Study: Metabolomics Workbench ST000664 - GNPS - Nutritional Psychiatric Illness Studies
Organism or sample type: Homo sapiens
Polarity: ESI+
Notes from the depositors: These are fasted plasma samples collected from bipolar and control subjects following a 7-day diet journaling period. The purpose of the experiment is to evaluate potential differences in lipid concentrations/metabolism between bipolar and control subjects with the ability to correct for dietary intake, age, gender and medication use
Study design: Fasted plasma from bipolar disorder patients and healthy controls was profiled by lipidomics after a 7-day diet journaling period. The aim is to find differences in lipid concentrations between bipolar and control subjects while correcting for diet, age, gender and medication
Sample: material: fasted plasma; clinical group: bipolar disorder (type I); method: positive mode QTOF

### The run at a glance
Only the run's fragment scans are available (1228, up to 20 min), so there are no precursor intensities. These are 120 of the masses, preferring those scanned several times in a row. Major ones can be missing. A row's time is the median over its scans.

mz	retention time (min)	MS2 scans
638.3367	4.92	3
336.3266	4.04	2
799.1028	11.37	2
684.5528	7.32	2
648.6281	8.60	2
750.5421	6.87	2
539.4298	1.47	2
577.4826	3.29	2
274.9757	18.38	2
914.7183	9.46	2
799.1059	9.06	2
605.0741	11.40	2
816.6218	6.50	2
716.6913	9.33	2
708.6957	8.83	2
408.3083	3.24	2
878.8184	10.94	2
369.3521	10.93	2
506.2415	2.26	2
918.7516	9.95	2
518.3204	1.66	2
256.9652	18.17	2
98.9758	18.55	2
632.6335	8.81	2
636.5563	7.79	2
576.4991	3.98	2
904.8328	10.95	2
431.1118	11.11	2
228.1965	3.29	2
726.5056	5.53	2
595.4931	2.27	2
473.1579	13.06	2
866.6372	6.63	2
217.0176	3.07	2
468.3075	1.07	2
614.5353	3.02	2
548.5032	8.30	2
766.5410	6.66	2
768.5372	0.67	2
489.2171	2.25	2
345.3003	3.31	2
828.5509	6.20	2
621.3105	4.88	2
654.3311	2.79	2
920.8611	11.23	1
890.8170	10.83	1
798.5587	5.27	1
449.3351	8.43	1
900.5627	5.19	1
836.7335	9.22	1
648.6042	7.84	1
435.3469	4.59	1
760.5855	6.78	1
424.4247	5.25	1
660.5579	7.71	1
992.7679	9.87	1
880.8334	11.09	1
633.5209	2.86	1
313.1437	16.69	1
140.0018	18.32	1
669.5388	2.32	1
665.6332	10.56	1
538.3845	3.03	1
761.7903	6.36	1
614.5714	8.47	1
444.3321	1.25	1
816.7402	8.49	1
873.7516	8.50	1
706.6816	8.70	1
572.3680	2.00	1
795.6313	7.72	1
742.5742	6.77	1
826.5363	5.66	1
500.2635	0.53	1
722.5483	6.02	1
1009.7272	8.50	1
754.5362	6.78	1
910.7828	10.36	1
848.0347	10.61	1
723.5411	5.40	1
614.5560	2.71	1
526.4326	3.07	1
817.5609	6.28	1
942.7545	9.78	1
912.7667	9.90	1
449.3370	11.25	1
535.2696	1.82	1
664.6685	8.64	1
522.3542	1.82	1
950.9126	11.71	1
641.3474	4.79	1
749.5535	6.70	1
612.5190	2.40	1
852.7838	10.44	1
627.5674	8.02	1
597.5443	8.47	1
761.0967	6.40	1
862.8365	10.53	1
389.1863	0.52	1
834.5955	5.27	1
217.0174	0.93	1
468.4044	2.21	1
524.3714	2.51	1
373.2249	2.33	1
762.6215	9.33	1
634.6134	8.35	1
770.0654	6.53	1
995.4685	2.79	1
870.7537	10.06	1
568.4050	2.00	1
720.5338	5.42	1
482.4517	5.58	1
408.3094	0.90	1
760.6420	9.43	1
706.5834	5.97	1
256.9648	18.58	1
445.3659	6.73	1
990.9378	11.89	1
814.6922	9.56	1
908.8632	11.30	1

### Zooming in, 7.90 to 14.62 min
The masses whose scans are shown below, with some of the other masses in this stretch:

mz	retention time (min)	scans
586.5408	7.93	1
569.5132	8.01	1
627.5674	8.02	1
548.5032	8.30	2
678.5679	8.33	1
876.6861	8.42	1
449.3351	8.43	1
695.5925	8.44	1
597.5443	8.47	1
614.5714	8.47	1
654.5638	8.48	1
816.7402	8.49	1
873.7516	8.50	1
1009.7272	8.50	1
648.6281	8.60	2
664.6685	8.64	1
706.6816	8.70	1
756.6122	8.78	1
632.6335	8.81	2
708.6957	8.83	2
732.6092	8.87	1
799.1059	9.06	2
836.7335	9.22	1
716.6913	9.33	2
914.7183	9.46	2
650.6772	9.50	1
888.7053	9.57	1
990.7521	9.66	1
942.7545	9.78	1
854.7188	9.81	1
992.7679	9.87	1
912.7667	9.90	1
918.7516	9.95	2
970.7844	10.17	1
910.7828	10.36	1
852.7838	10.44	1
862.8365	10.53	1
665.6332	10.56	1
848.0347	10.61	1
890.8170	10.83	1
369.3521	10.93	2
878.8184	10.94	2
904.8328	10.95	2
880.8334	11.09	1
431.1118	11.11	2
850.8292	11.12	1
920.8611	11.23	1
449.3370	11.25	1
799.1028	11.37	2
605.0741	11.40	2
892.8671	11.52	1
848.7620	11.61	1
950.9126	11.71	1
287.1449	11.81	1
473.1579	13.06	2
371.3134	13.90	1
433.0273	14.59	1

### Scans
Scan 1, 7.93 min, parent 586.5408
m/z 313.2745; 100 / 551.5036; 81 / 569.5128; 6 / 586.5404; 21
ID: diacylglycerol; DG 16:0_16:0; C35H68O5; [M+NH4]+. Branching and the place of the chain on the backbone are not determined.
Assigned peaks: 313.2745 = C19H37O3+; 551.5036 = C35H67O4+; 569.5128 = C35H69O5+; 586.5404 = precursor

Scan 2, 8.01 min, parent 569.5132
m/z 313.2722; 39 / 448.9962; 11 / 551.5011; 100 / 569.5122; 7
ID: Comes out with scan 1, and the two masses fit one molecule, C35H68O5, as [M+NH4]+ there and [M+H]+ here. The ion is then C35H69O5+.
Assigned peaks: 313.2722 = C19H37O3+; 551.5011 = C35H67O4+; 569.5122 = precursor

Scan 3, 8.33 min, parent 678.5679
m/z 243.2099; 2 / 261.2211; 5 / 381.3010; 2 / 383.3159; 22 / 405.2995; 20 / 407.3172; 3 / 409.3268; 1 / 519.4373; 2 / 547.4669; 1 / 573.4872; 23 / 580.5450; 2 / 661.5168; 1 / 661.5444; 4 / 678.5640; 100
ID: Likely formula C41H72O6 ([M+NH4]+, ion C41H76NO6+). (p = 0.96). Likely class: Glycerolipids.
Assigned peaks: 243.2099 = C18H27+; 261.2211 = C18H29O+; 381.3010 = C23H41O4+; 383.3159 = C23H43O4+; 405.2995 = C25H41O4+; 407.3172 = C25H43O4+; 573.4872 = C37H65O4+; 580.5450 = C40H70NO+; 661.5444 = C41H73O6+; 678.5640 = precursor

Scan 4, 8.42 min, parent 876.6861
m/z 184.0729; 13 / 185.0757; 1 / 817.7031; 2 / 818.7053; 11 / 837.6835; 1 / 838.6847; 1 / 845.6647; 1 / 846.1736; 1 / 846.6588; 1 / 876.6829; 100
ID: Level 3: PC O-44:6 | C52H94NO7P | [M+H]+.
Assigned peaks: 184.0729 = C5H15NO4P+; 845.6647 = C51H92NO6P+•; 876.6829 = precursor

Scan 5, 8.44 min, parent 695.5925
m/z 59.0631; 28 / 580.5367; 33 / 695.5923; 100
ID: Ion formula C41H79N2O6+; adduct and structure open. This ion alone may not settle the call. (p = 0.93).
Assigned peaks: 580.5367 = C39H68N2O+•; 695.5923 = precursor

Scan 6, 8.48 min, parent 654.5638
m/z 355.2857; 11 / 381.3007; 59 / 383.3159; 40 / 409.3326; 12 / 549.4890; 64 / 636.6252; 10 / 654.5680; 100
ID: [M+NH4]+ of TG 36:1, C39H72O6 (rule-based lipid annotation). Sum composition; the individual chains are not resolved.
Assigned peaks: 355.2857 = C21H39O4+; 381.3007 = C23H41O4+; 383.3159 = C23H43O4+; 409.3326 = C25H45O4+; 549.4890 = C35H65O4+; 654.5680 = precursor

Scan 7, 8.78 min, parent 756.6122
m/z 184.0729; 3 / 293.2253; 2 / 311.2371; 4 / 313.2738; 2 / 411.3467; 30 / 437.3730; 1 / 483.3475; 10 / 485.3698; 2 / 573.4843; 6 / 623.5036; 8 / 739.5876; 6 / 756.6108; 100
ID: Lipid: TG 44:6 (C47H78O6, [M+NH4]+). Only the total of carbons and double bonds is known.
Assigned peaks: 293.2253 = C22H29+; 311.2371 = C22H31O+; 313.2738 = C19H37O3+; 411.3467 = C25H47O4+; 483.3475 = C31H47O4+; 623.5036 = C41H67O4+; 739.5876 = C47H79O6+; 756.6108 = precursor

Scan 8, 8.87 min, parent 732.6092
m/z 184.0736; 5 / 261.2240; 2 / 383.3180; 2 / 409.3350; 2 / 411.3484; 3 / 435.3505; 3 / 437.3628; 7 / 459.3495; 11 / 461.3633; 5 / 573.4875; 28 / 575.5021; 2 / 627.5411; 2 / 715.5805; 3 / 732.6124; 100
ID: Lipid: TG 42:4 (C45H78O6, [M+NH4]+).
Assigned peaks: 383.3180 = C23H43O4+; 411.3484 = C25H47O4+; 435.3505 = C27H47O4+; 437.3628 = C27H49O4+; 459.3495 = C29H47O4+; 461.3633 = C29H49O4+; 573.4875 = C37H65O4+; 575.5021 = C37H67O4+; 732.6124 = precursor

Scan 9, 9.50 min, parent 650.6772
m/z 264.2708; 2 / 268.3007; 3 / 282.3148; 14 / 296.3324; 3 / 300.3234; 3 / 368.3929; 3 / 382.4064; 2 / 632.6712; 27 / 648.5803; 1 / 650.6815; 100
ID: Likely formula C43H87NO2 ([M+H]+, ion C43H88NO2+). (p = 0.94). Likely class: Sphingolipids.
Assigned peaks: 264.2708 = C18H34N+; 268.3007 = C18H38N+; 282.3148 = C19H40N+; 296.3324 = C20H42N+; 382.4064 = C25H52NO+; 632.6712 = C43H86NO+; 650.6815 = precursor
Candidates for C43H87NO2 [M+H]+, with the chance of each: 0.08 CCCCCCCCCCCCCCCCCCCCCCCC(=O)NC(CC)C(O)CCCCCCCCCCCCCCC (in silico); 0.07 CCCCCCCCCCCCCCCCCCCCCCCC(=O)NC(C)C(O)CCCCCCCCCCCCCCCC (in silico); 0.85 something else

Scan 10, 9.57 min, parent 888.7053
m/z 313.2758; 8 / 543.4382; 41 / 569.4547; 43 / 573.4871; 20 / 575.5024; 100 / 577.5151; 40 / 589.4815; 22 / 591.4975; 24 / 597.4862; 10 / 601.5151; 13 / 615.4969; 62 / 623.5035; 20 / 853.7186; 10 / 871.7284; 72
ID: [M+NH4]+ of TG 54:10, C57H90O6 (rule-based lipid annotation). Only the total of carbons and double bonds is known.
Assigned peaks: 313.2758 = C19H37O3+; 543.4382 = C35H59O4+; 569.4547 = C37H61O4+; 573.4871 = C37H65O4+; 575.5024 = C37H67O4+; 589.4815 = C37H65O5+; 591.4975 = C37H67O5+; 597.4862 = C39H65O4+; 615.4969 = C39H67O5+; 623.5035 = C41H67O4+

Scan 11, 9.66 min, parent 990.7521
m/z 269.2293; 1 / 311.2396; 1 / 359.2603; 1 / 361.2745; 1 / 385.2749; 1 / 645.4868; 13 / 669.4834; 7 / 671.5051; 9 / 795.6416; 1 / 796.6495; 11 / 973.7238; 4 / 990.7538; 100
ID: Ion formula C65H100NO6+; adduct and structure open. (p = 1.00). Likely class: Glycerolipids.
Assigned peaks: 311.2396 = C22H31O+; 359.2603 = C23H35O3+; 361.2745 = C23H37O3+; 385.2749 = C25H37O3+; 645.4868 = C43H65O4+; 671.5051 = C45H67O4+; 795.6416 = C58H83O+; 796.6495 = C50H86NO6+; 973.7238 = C65H97O6+; 990.7538 = precursor

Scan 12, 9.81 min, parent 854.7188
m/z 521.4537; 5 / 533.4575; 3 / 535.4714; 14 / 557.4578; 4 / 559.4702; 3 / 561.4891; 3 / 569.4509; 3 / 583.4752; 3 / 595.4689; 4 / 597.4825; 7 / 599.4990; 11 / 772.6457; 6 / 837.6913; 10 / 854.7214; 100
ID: Ion formula C54H96NO6+; adduct and structure open. (p = 0.95). Likely class: Glycerolipids.
Assigned peaks: 521.4537 = C33H61O4+; 533.4575 = C34H61O4+; 535.4714 = C34H63O4+; 557.4578 = C36H61O4+; 559.4702 = C36H63O4+; 561.4891 = C36H65O4+; 583.4752 = C38H63O4+; 595.4689 = C39H63O4+; 772.6457 = C48H86NO6+; 854.7214 = precursor

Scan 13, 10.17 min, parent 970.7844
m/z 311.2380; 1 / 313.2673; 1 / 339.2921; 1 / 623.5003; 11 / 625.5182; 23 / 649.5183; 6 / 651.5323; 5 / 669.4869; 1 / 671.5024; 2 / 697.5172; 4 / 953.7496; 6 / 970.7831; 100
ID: Ion formula C63H104NO6+; adduct and structure open. (p = 0.99). Likely class: Glycerolipids.
Assigned peaks: 311.2380 = C22H31O+; 623.5003 = C41H67O4+; 625.5182 = C41H69O4+; 649.5183 = C43H69O4+; 651.5323 = C43H71O4+; 669.4869 = C45H65O4+; 671.5024 = C45H67O4+; 697.5172 = C47H69O4+; 970.7831 = precursor

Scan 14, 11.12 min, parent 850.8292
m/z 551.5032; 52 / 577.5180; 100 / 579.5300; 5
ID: Best ion formula, uncertain: C54H108NO5+.

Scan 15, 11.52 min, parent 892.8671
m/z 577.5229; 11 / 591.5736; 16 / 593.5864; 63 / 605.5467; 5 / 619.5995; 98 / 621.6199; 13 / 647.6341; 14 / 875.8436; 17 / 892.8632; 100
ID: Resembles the [M+NH4]+ spectrum of TG O-50:1 (m/z 836.8066); the precursor differs by +C4H8. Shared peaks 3, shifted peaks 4. So [M+NH4]+ of C57H110O5. Treat the relationship as a lead only.
Assigned peaks: 591.5736 = C39H75O3+; 593.5864 = C39H77O3+; 619.5995 = C41H79O3+; 621.6199 = C41H81O3+; 647.6341 = C43H83O3+; 875.8436 = C57H111O5+; 892.8632 = precursor

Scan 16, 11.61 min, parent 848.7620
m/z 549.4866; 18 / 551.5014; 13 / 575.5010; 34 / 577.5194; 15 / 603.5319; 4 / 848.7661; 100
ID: Best ion formula, uncertain: C53H102NO6+.
Assigned peaks: 549.4866 = C35H65O4+; 551.5014 = C35H67O4+; 575.5010 = C37H67O4+; 577.5194 = C37H69O4+; 603.5319 = C39H71O4+; 848.7661 = precursor

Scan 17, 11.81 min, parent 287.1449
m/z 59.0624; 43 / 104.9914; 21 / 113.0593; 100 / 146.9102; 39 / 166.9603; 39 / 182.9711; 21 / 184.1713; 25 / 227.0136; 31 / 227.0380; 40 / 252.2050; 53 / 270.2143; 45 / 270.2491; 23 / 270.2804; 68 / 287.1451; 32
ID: Formula: undetermined. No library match.

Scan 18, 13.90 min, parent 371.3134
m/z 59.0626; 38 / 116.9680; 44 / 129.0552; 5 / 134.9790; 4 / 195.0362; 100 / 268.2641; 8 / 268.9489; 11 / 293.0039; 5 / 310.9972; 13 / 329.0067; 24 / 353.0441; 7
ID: Best ion formula, uncertain: C22H43O4+. The call may need more than this one scan. Much of the strong signal is not assigned to this ion.

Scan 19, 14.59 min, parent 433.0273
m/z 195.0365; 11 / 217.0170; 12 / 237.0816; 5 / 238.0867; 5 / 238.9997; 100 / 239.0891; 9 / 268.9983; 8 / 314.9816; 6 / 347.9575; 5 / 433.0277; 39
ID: Formula candidates: C11H16N4NaO9P2+, score 0.12. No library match.

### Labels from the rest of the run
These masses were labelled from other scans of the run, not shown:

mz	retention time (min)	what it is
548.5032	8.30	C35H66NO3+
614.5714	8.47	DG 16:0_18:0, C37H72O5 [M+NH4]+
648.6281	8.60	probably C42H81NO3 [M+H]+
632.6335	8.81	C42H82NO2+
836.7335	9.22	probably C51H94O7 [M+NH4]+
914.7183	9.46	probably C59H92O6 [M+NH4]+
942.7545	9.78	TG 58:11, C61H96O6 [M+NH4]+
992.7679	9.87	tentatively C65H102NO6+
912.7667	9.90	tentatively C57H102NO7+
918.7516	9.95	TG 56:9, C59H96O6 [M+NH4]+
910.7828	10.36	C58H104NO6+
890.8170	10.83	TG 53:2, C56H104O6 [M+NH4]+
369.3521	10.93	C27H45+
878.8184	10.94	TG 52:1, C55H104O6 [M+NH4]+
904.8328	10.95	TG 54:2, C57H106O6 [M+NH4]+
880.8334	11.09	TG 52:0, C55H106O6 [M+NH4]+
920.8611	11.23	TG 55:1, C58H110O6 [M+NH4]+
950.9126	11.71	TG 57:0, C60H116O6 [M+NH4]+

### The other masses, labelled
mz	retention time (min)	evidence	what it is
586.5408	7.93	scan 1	DG 16:0_16:0, C35H68O5 [M+NH4]+
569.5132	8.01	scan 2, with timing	probably [M+H]+ of the molecule that gives 586.5408 (DG 16:0_16:0)
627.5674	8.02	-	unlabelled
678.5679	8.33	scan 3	probably C41H72O6 [M+NH4]+
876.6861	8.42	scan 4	PC O-44:6, C52H94NO7P [M+H]+
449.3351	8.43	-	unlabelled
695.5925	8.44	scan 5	probably C41H79N2O6+
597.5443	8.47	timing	probably [M+H]+ of the molecule that gives 614.5714 (DG 16:0_18:0)
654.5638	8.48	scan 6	TG 36:1, C39H72O6 [M+NH4]+
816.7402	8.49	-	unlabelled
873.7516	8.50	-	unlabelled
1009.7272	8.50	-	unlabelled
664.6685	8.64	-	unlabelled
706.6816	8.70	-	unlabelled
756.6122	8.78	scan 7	TG 44:6, C47H78O6 [M+NH4]+
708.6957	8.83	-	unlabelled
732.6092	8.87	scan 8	TG 42:4, C45H78O6 [M+NH4]+
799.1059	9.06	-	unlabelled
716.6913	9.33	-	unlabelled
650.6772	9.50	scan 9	probably C43H87NO2 [M+H]+
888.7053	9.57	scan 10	TG 54:10, C57H90O6 [M+NH4]+
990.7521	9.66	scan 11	C65H100NO6+
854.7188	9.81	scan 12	C54H96NO6+
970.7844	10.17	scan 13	C63H104NO6+
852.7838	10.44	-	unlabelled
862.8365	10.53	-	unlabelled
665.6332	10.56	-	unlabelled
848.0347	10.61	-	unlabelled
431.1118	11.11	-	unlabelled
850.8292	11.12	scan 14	tentatively C54H108NO5+
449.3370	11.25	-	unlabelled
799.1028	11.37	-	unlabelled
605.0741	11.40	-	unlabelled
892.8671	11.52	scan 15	probably C57H110O5 [M+NH4]+
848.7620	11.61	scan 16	tentatively C53H102NO6+
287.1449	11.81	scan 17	unlabelled
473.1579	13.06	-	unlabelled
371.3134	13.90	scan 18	tentatively C22H43O4+ (the spectrum may be mixed)
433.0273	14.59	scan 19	unlabelled

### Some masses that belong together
- At 7.93 min, 2 masses probably come from one molecule, DG 16:0_16:0 (C35H68O5): 586.5408 [M+NH4]+ and 569.5132 [M+H]+.
- At 8.47 min, 2 masses probably come from one molecule, DG 16:0_18:0 (C37H72O5): 614.5714 [M+NH4]+ and 597.5443 [M+H]+.